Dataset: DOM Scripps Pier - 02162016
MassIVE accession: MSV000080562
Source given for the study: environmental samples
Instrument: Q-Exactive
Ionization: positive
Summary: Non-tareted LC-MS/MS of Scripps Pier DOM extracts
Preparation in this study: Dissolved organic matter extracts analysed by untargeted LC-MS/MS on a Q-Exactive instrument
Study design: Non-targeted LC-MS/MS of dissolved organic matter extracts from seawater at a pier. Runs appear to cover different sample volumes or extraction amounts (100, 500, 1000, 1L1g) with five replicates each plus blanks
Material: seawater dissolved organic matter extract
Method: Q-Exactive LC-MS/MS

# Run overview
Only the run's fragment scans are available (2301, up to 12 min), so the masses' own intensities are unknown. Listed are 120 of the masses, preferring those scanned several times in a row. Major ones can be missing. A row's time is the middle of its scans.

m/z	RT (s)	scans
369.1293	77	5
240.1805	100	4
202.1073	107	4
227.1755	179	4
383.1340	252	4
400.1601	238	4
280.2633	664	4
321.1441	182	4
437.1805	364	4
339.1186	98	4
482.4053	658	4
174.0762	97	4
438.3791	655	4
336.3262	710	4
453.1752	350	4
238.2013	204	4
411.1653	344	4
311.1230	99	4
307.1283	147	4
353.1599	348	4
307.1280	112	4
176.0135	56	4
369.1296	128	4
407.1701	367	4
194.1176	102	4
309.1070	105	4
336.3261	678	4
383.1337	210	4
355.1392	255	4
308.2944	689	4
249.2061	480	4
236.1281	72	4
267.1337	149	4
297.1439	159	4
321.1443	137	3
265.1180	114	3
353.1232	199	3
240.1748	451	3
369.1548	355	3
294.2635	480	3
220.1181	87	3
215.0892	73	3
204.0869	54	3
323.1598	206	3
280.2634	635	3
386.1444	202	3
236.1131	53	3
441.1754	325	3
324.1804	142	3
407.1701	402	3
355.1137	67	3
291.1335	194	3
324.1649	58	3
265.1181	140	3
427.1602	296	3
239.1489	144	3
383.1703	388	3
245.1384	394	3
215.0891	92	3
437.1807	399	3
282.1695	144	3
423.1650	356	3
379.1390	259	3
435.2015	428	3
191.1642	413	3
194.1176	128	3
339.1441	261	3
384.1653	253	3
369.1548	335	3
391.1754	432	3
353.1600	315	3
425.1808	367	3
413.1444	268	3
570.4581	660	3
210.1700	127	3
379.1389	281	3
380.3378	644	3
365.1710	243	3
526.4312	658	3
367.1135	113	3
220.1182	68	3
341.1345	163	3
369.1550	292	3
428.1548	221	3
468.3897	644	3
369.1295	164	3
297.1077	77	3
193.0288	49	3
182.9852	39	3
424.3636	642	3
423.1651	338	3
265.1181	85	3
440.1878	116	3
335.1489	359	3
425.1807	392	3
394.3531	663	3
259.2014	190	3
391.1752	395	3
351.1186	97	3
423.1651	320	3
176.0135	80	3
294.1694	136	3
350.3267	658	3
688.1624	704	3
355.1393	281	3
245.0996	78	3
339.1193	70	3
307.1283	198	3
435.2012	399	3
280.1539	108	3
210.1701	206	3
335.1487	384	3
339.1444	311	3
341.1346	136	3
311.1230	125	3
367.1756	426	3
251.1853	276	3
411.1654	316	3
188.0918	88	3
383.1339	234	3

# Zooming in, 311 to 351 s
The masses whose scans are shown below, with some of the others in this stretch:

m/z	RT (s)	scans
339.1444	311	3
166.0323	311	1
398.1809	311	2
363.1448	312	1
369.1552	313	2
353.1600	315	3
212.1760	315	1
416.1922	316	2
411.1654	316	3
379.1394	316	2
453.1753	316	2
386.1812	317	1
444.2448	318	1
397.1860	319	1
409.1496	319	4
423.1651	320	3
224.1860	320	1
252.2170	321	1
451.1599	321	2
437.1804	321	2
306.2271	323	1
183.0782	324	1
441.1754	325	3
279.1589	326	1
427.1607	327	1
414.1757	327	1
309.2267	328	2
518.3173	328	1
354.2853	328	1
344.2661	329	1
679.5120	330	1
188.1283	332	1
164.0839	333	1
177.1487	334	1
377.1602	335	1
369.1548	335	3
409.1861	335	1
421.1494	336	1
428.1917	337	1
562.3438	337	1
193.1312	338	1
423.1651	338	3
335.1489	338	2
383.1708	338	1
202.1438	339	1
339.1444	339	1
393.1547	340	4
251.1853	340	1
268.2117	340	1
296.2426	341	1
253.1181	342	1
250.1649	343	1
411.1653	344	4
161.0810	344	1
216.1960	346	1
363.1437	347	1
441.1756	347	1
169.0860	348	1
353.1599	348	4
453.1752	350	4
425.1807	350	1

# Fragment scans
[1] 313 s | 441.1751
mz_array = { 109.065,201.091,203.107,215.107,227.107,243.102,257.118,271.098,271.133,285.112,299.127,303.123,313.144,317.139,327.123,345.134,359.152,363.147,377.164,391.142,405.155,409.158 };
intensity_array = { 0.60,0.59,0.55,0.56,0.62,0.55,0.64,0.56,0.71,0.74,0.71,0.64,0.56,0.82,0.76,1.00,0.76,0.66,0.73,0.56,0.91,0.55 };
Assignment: Tentative composition C21H29O10+.
Peak assignments:
- 109.065 C7H9O+
- 201.091 C13H13O2+
- 203.107 C13H15O2+
- 215.107 C14H15O2+
- 227.107 C15H15O2+
- 243.102 C15H15O3+
- 257.118 C16H17O3+
- 271.133 C17H19O3+
- 299.127 C18H19O4+
- 303.123 C17H19O5+
- 313.144 C19H21O4+
- 317.139 C18H21O5+
- 327.123 C19H19O5+
- 345.134 C19H21O6+
- 405.155 C21H25O8+ (2 H2O lost)

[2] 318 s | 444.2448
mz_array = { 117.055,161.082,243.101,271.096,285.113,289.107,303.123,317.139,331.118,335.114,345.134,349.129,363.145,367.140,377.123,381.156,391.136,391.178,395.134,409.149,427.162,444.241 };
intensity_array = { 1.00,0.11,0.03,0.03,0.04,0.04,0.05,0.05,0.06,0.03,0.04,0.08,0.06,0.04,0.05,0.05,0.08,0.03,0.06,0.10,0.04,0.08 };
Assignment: [M+NH4]+ of C18H34O11; a weak lead is COC(=O)COCCOCCOCCOCCOCCOCCOCC(=O)OC or something close to it. Class: Carboxylic acids and derivatives.
Peak assignments:
- 117.055 C5H9O3+
- 161.082 C7H13O4+
- 444.241 precursor
Candidates for C18H34O11 [M+NH4]+, with the chance of each:
- 34% COC(=O)COCCOCCOCCOCCOCCOCCOCC(=O)OC
- 4% O=C(O)CCOCCOCCOCCOCCOCCOCCOCCC(=O)O
- 62% not listed

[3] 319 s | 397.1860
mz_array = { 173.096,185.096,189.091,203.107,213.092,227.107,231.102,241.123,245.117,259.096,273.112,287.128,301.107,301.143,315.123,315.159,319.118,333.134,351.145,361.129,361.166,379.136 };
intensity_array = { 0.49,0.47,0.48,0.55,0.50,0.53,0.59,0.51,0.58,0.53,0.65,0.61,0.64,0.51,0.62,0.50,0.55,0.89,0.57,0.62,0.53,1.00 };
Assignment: Likely formula C20H28O8 ([M+H]+, ion C20H29O8+).
Peak assignments:
- 173.096 C12H13O+
- 185.096 C13H13O+
- 189.091 C12H13O2+
- 203.107 C13H15O2+
- 213.092 C14H13O2+
- 231.102 C14H15O3+
- 245.117 C15H17O3+
- 287.128 C17H19O4+
- 301.107 C17H17O5+
- 301.143 C18H21O4+
- 315.123 C18H19O5+
- 315.159 C19H23O4+
- 319.118 C17H19O6+
- 333.134 C18H21O6+
- 351.145 C18H23O7+ (C2H6O lost)
- 361.166 C20H25O6+ (2 H2O lost)

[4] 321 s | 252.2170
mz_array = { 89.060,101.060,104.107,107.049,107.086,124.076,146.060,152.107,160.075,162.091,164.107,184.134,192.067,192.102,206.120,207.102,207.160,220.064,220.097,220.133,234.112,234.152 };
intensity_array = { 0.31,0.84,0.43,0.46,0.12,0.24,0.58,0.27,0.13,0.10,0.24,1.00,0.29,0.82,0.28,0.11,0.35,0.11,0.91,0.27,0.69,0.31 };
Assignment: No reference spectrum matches. No formula scored well. Mass differences fit C2H7N to 207.160. Fragments with one fitting formula: 104.107 C5H14NO+. Possible markers: 104.107 (choline).

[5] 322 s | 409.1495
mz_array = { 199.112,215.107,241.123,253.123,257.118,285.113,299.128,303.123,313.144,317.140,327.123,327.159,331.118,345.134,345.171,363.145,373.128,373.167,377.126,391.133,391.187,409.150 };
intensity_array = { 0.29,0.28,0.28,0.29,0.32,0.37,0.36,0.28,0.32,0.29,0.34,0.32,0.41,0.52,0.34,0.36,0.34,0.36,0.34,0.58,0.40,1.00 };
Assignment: Likely formula C20H24O9 ([M+H]+, ion C20H25O9+).
Peak assignments:
- 199.112 C14H15O+
- 215.107 C14H15O2+
- 241.123 C16H17O2+
- 253.123 C17H17O2+
- 257.118 C16H17O3+
- 285.113 C17H17O4+
- 299.128 C18H19O4+
- 303.123 C17H19O5+
- 313.144 C19H21O4+ (CH4O5 lost)
- 327.123 C19H19O5+
- 331.118 C18H19O6+ (C2H6O3 lost)
- 345.134 C19H21O6+ (CH2O2 + H2O lost)
- 363.145 C19H23O7+ (CH2O2 lost)
- 373.128 C20H21O7+ (2 H2O lost)
- 409.150 precursor

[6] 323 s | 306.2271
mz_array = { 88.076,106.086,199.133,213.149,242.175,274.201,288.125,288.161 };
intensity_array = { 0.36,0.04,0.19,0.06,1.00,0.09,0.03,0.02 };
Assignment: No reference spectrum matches. Ranked ion formulas (unconfirmed): C15H32NO5+ 0.40. Fragments with one fitting formula: 88.076 C4H10NO+.

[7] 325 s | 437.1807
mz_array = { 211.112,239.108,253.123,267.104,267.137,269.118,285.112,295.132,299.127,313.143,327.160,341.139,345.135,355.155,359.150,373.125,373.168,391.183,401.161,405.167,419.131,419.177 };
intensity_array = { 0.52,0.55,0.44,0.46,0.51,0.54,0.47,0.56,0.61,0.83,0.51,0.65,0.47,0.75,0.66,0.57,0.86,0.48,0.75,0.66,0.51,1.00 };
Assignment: Likely formula C22H28O9 ([M+H]+, ion C22H29O9+). This scan alone may not settle the call.
Peak assignments:
- 211.112 C15H15O+
- 253.123 C17H17O2+
- 269.118 C17H17O3+
- 285.112 C17H17O4+
- 295.132 C19H19O3+
- 299.127 C18H19O4+
- 313.143 C19H21O4+
- 327.160 C20H23O4+
- 341.139 C20H21O5+
- 345.135 C19H21O6+ (C3H8O3 lost)
- 355.155 C21H23O5+
- 359.150 C20H23O6+ (C2H6O3 lost)
- 401.161 C22H25O7+ (2 H2O lost)

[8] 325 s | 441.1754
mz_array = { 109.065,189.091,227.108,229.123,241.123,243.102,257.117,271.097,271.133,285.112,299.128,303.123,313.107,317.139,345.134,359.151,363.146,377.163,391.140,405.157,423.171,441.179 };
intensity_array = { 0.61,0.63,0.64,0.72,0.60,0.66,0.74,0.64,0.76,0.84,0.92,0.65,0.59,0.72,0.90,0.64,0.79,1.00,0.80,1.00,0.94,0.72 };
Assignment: Likely formula C21H28O10 ([M+H]+, ion C21H29O10+).
Peak assignments:
- 109.065 C7H9O+
- 189.091 C12H13O2+
- 227.108 C15H15O2+
- 229.123 C15H17O2+
- 241.123 C16H17O2+
- 243.102 C15H15O3+
- 257.117 C16H17O3+
- 271.133 C17H19O3+
- 299.128 C18H19O4+
- 303.123 C17H19O5+
- 313.107 C18H17O5+
- 317.139 C18H21O5+
- 345.134 C19H21O6+
- 363.146 C19H23O7+ (C2H6O3 lost)
- 391.140 C20H23O8+
- 441.179 precursor

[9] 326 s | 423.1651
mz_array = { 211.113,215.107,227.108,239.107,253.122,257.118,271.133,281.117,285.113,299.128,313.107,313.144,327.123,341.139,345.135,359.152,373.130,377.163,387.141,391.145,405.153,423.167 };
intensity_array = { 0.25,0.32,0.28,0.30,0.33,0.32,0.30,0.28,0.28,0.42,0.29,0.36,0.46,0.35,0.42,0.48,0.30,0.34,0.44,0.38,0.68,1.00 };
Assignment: Likely formula C21H26O9 ([M+H]+, ion C21H27O9+).
Peak assignments:
- 211.113 C15H15O+
- 215.107 C14H15O2+
- 227.108 C15H15O2+
- 239.107 C16H15O2+
- 253.122 C17H17O2+
- 257.118 C16H17O3+
- 271.133 C17H19O3+
- 281.117 C18H17O3+
- 285.113 C17H17O4+
- 299.128 C18H19O4+
- 313.107 C18H17O5+
- 313.144 C19H21O4+
- 327.123 C19H19O5+
- 341.139 C20H21O5+
- 345.135 C19H21O6+ (C2H6O3 lost)
- 373.130 C20H21O7+
- 423.167 precursor

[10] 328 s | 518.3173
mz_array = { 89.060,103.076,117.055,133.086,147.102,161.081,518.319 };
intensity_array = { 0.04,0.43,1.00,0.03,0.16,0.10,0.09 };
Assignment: Tentatively COCCOCCOCCOCCOCCOCCOCCOCCOCCOCC(=O)OC (C22H44O12, [M+NH4]+). Class: Carboxylic acids and derivatives.
Peak assignments:
- 103.076 C5H11O2+
- 117.055 C5H9O3+
- 147.102 C7H15O3+
- 161.081 C7H13O4+
- 518.319 precursor
Candidates for C22H44O12 [M+NH4]+, with the chance of each:
- 64% COCCOCCOCCOCCOCCOCCOCCOCCOCCOCC(=O)OC
- 14% COCCOCCOCCOCCOCCOCCOCCOCCOCCOCCC(=O)O
- 22% not listed

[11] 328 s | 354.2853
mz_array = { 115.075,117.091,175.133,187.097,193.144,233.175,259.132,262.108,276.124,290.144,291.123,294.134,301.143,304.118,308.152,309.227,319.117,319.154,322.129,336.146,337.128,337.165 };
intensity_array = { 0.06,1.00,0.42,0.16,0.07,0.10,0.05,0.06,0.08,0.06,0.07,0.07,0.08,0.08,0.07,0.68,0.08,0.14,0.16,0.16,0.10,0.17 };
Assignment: Likely formula C17H36O6 ([M+NH4]+, ion C17H40NO6+).
Peak assignments:
- 115.075 C6H11O2+
- 117.091 C6H13O2+
- 175.133 C9H19O3+
- 187.097 C9H15O4+
- 193.144 C9H21O4+
- 309.227 C15H33O6+ (C2H7N lost)
Candidates for C17H36O6 [M+NH4]+, with the chance of each:
- 10% CCOCC(C)OCC(C)OCC(C)OCC(C)OCC(C)O
- 6% CCOC(C)COC(C)COC(C)COC(C)COC(C)CO
- 84% not listed

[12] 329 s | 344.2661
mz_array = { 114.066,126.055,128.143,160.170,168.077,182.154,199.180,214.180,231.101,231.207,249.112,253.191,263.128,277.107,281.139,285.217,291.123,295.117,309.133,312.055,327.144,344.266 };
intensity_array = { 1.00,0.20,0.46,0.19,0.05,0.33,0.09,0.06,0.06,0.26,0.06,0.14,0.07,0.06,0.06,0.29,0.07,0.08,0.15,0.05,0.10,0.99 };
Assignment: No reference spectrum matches. Ranked ion formulas (unconfirmed): C16H34N5O3+ 0.32. Fragments with one fitting formula: 160.170 C9H22NO+, 128.143 C8H18N+, 126.055 C6H8NO2+, 114.066 C4H8N3O+.

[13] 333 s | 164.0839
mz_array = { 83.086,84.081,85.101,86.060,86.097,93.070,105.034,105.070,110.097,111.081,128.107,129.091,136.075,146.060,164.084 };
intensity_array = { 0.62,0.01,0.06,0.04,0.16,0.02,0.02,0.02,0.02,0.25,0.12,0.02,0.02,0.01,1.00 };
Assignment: Tentative composition C7H15ClNO+.
Peak assignments:
- 83.086 C6H11+ (CH4ClNO lost)
- 85.101 C6H13+ (CH2ClNO lost)
- 86.060 C4H8NO+ (C3H7Cl lost)
- 86.097 C5H12N+ (C2H3ClO lost)
- 128.107 C7H14NO+ (HCl lost)
- 164.084 precursor
Candidates for C7H14ClNO [M+H]+, with the chance of each:
- 23% 7-chloroheptanamide, NC(=O)CCCCCCCl
- 77% not listed

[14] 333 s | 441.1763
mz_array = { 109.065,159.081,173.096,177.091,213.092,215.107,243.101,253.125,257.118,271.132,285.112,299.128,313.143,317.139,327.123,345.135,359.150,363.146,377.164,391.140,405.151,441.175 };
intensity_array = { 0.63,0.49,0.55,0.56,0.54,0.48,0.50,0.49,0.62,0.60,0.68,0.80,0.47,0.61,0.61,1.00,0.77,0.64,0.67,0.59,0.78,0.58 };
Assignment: Likely metal adduct ion.

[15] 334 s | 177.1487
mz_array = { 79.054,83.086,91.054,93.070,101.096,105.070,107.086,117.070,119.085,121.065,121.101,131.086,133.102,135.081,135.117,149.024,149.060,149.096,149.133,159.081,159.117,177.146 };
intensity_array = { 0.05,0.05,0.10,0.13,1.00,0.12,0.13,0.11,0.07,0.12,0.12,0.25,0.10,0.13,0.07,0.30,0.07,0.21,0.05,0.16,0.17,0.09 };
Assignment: Likely formula C9H20O3 ([M+H]+, ion C9H21O3+).

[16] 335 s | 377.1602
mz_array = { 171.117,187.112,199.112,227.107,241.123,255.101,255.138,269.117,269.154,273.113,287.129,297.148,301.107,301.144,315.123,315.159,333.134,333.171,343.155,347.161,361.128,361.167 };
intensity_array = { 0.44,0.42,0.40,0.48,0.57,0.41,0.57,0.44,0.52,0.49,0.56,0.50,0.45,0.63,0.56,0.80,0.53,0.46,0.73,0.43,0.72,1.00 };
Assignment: Composition C20H25O7+; not identified further.
Peak assignments:
- 171.117 C13H15+
- 187.112 C13H15O+
- 199.112 C14H15O+
- 227.107 C15H15O2+
- 241.123 C16H17O2+
- 255.138 C17H19O2+
- 269.117 C17H17O3+
- 269.154 C18H21O2+
- 273.113 C16H17O4+
- 287.129 C17H19O4+ (C3H6O3 lost)
- 297.148 C19H21O3+ (CH4O4 lost)
- 301.107 C17H17O5+ (C3H8O2 lost)
- 301.144 C18H21O4+ (C2H4O3 lost)
- 315.123 C18H19O5+ (C2H6O2 lost)
- 315.159 C19H23O4+ (CH2O3 lost)
- 333.134 C18H21O6+ (C2H4O lost)
- 333.171 C19H25O5+ (CO2 lost)
- 361.128 C19H21O7+ (CH4 lost)

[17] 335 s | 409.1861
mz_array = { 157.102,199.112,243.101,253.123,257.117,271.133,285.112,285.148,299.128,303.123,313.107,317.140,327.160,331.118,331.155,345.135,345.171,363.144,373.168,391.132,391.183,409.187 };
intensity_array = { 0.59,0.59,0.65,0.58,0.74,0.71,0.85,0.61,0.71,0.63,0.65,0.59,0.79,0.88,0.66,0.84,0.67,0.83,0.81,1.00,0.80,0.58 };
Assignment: Likely formula C21H28O8 ([M+H]+, ion C21H29O8+).
Peak assignments:
- 157.102 C12H13+
- 199.112 C14H15O+
- 243.101 C15H15O3+
- 257.117 C16H17O3+
- 271.133 C17H19O3+
- 285.148 C18H21O3+
- 299.128 C18H19O4+
- 303.123 C17H19O5+
- 313.107 C18H17O5+
- 317.140 C18H21O5+ (C3H8O3 lost)
- 327.160 C20H23O4+
- 331.118 C18H19O6+
- 331.155 C19H23O5+ (C2H6O3 lost)
- 345.135 C19H21O6+
- 345.171 C20H25O5+ (CH2O2 + H2O lost)
- 363.144 C19H23O7+ (C2H6O lost)
- 409.187 precursor

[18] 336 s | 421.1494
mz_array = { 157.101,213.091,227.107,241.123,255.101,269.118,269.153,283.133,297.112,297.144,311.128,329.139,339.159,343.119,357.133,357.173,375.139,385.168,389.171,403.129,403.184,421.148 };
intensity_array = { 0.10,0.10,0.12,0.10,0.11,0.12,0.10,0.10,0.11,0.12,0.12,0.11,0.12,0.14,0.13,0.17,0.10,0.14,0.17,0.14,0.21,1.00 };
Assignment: Tentative composition C21H25O9+. This scan alone may not settle the call.
Peak assignments:
- 157.101 C12H13+
- 213.091 C14H13O2+
- 227.107 C15H15O2+
- 241.123 C16H17O2+
- 255.101 C16H15O3+
- 269.118 C17H17O3+
- 283.133 C18H19O3+
- 297.112 C18H17O4+
- 311.128 C19H19O4+
- 329.139 C19H21O5+ (C2H4O4 lost)
- 343.119 C19H19O6+ (C2H6O3 lost)
- 357.133 C20H21O6+ (CH2O2 + H2O lost)
- 421.148 precursor

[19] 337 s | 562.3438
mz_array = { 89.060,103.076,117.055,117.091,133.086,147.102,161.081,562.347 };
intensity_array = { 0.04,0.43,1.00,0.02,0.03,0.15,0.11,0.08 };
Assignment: Tentatively COCCOCCOCCOCCOCCOCCOCCOCCOCCOCCOCC(=O)OC (C24H48O13, [M+NH4]+). Class: Carboxylic acids and derivatives.
Peak assignments:
- 103.076 C5H11O2+
- 117.055 C5H9O3+
- 147.102 C7H15O3+
- 161.081 C7H13O4+
- 562.347 precursor
Candidates for C24H48O13 [M+NH4]+, with the chance of each:
- 52% COCCOCCOCCOCCOCCOCCOCCOCCOCCOCCOCC(=O)OC
- 17% COCCOCCOCCOCCOCCOCCOCCOCCOCCOCCOCCC(=O)O
- 31% not listed

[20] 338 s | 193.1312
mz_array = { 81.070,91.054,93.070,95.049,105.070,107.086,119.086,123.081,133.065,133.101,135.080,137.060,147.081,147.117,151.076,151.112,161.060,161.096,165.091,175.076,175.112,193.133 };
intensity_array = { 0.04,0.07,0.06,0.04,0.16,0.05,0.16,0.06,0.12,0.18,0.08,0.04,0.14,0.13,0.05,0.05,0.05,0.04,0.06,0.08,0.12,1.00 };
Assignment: Tentative composition C9H18N2NaO+. Another ion of the same compound would help confirm this.

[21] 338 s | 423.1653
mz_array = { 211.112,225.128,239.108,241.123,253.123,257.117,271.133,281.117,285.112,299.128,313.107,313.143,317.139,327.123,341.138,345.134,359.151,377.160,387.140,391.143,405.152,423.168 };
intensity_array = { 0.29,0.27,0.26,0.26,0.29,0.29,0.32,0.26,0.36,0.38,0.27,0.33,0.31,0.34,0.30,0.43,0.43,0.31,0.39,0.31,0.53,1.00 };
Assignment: Likely formula C21H26O9 ([M+H]+, ion C21H27O9+).
Peak assignments:
- 211.112 C15H15O+
- 225.128 C16H17O+
- 239.108 C16H15O2+
- 241.123 C16H17O2+
- 253.123 C17H17O2+
- 257.117 C16H17O3+
- 271.133 C17H19O3+
- 281.117 C18H17O3+
- 285.112 C17H17O4+
- 299.128 C18H19O4+
- 313.107 C18H17O5+
- 313.143 C19H21O4+
- 317.139 C18H21O5+
- 327.123 C19H19O5+
- 341.138 C20H21O5+
- 345.134 C19H21O6+ (C2H6O3 lost)
- 377.160 C20H25O7+ (CH2O2 lost)
- 423.168 precursor

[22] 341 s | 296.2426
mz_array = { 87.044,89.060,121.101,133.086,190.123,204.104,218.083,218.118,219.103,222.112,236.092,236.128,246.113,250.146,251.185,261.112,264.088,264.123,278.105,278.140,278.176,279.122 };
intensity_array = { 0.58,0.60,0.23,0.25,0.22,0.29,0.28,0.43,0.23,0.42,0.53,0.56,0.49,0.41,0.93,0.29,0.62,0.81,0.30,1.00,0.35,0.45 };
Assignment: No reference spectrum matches. No formula scored well. Mass differences fit C2H7N to 251.185. Fragments with one fitting formula: 121.101 C9H13+, 89.060 C4H9O2+, 87.044 C4H7O2+. Possible markers: 89.060 (polyethylene glycol unit).

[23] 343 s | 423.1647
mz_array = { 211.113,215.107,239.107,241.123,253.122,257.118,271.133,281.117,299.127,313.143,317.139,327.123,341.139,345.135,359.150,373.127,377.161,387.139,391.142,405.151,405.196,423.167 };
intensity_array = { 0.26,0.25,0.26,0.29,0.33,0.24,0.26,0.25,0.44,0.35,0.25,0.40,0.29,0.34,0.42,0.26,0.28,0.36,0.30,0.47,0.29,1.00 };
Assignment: Likely formula C21H26O9 ([M+H]+, ion C21H27O9+). Class: Prenol lipids.
Peak assignments:
- 211.113 C15H15O+
- 215.107 C14H15O2+
- 239.107 C16H15O2+
- 241.123 C16H17O2+
- 253.122 C17H17O2+
- 257.118 C16H17O3+
- 271.133 C17H19O3+
- 281.117 C18H17O3+
- 299.127 C18H19O4+
- 313.143 C19H21O4+
- 317.139 C18H21O5+
- 327.123 C19H19O5+
- 341.139 C20H21O5+
- 345.135 C19H21O6+ (C2H6O3 lost)
- 359.150 C20H23O6+ (CH2O2 + H2O lost)
- 377.161 C20H25O7+ (CH2O2 lost)
- 423.167 precursor

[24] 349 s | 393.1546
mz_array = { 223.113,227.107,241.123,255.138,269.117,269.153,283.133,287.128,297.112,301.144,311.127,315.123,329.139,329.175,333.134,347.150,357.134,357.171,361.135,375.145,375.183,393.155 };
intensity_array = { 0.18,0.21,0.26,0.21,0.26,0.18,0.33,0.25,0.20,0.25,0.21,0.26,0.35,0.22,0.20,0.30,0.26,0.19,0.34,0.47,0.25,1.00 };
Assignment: Likely formula C20H24O8 ([M+H]+, ion C20H25O8+).
Peak assignments:
- 223.113 C16H15O+
- 227.107 C15H15O2+
- 241.123 C16H17O2+
- 255.138 C17H19O2+
- 269.117 C17H17O3+
- 269.153 C18H21O2+
- 283.133 C18H19O3+
- 287.128 C17H19O4+
- 297.112 C18H17O4+
- 301.144 C18H21O4+ (C2H4O4 lost)
- 311.127 C19H19O4+
- 315.123 C18H19O5+ (C2H6O3 lost)
- 329.139 C19H21O5+ (CH2O2 + H2O lost)
- 333.134 C18H21O6+ (C2H4O2 lost)
- 347.150 C19H23O6+ (CH2O2 lost)
- 357.134 C20H21O6+ (2 H2O lost)
- 375.145 C20H23O7+ (H2O lost)
- 393.155 precursor
Candidates for C20H24O8 [M+H]+, with the chance of each:
- 8% CC1C(=O)OC2CC34C5CC(C(C)(C)C)C36CC(=O)OC6OC4(C(=O)O5)C21O
- 4% CC1C(=O)OC2CC34C5CC(C(C)(C)C)C36C(OC(=O)C6O)OC4(C(=O)O5)C21
- 4% CC1=CC(=O)C(O)C2(C)C1CC1OC(=O)C(C)C(CC(=O)O)C13COC(=O)C23
- 4% CC1C(=O)OC2C1C13OC4OC(=O)CC45C(C(C)(C)C)CC(OC1=O)C35C2O
- 80% not listed

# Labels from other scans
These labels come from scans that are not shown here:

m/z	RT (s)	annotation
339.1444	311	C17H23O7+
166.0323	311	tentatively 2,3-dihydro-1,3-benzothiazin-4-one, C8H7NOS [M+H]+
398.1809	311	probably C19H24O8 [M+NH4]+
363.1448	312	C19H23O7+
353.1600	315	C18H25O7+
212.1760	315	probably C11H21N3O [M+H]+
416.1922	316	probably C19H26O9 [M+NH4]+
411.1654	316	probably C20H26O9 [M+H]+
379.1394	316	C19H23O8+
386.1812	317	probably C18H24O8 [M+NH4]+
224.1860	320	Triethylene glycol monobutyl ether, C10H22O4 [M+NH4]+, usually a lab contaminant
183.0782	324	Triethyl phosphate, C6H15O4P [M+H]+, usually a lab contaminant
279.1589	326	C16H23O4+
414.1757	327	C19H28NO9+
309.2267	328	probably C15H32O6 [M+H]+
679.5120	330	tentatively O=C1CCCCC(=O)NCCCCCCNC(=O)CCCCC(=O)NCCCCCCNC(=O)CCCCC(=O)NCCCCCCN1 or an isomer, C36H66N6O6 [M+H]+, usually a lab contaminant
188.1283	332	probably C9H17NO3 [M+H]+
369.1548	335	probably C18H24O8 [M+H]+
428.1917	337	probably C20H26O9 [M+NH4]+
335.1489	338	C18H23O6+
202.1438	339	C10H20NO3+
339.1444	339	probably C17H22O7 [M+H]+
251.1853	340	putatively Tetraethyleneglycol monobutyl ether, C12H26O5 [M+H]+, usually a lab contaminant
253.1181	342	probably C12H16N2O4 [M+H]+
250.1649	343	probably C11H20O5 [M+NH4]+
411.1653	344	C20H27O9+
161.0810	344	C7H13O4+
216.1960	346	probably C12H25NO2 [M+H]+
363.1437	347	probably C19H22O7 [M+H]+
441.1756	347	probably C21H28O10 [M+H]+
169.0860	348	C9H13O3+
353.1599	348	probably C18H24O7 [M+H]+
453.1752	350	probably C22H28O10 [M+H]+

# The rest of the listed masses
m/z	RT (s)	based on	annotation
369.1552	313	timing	probably [M+H]+ of the molecule that gives 386.1812 (C18H24O8)
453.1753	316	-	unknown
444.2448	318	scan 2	tentatively COC(=O)COCCOCCOCCOCCOCCOCCOCC(=O)OC or an isomer, C18H34O11 [M+NH4]+, usually a lab contaminant
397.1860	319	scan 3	probably C20H28O8 [M+H]+
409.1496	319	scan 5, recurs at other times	probably C20H24O9 [M+H]+ (perhaps background, or a peak's tail)
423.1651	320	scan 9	probably C21H26O9 [M+H]+
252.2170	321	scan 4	unknown
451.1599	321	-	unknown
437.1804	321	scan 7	probably C22H28O9 [M+H]+
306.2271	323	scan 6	unknown
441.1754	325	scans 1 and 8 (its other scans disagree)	probably C21H28O10 [M+H]+
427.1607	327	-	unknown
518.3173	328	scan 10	tentatively COCCOCCOCCOCCOCCOCCOCCOCCOCCOCC(=O)OC, C22H44O12 [M+NH4]+, usually a lab contaminant
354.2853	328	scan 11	probably C17H36O6 [M+NH4]+
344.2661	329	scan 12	unknown
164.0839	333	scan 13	tentatively C7H15ClNO+
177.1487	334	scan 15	probably C9H20O3 [M+H]+
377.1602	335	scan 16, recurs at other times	C20H25O7+ (perhaps background, or a peak's tail)
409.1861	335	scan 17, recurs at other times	probably C21H28O8 [M+H]+ (perhaps background, or a peak's tail)
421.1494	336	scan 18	tentatively C21H25O9+
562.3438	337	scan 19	tentatively COCCOCCOCCOCCOCCOCCOCCOCCOCCOCCOCC(=O)OC, C24H48O13 [M+NH4]+, usually a lab contaminant
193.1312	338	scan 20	tentatively C9H18N2NaO+
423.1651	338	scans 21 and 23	probably C21H26O9 [M+H]+
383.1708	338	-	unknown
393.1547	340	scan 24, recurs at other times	probably C20H24O8 [M+H]+ (perhaps background, or a peak's tail)
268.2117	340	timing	probably [M+NH4]+ of the molecule that gives 251.1853 (putatively Tetraethyleneglycol monobutyl ether), usually a lab contaminant
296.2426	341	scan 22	unknown
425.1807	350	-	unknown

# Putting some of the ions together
- At 317 s, 2 masses probably come from one molecule, C18H24O8: 386.1812 [M+NH4]+ and 369.1552 [M+H]+.
- At 340 s, 2 masses probably come from one molecule, putatively Tetraethyleneglycol monobutyl ether (C12H26O5), usually a lab contaminant: 251.1853 [M+H]+ and 268.2117 [M+NH4]+.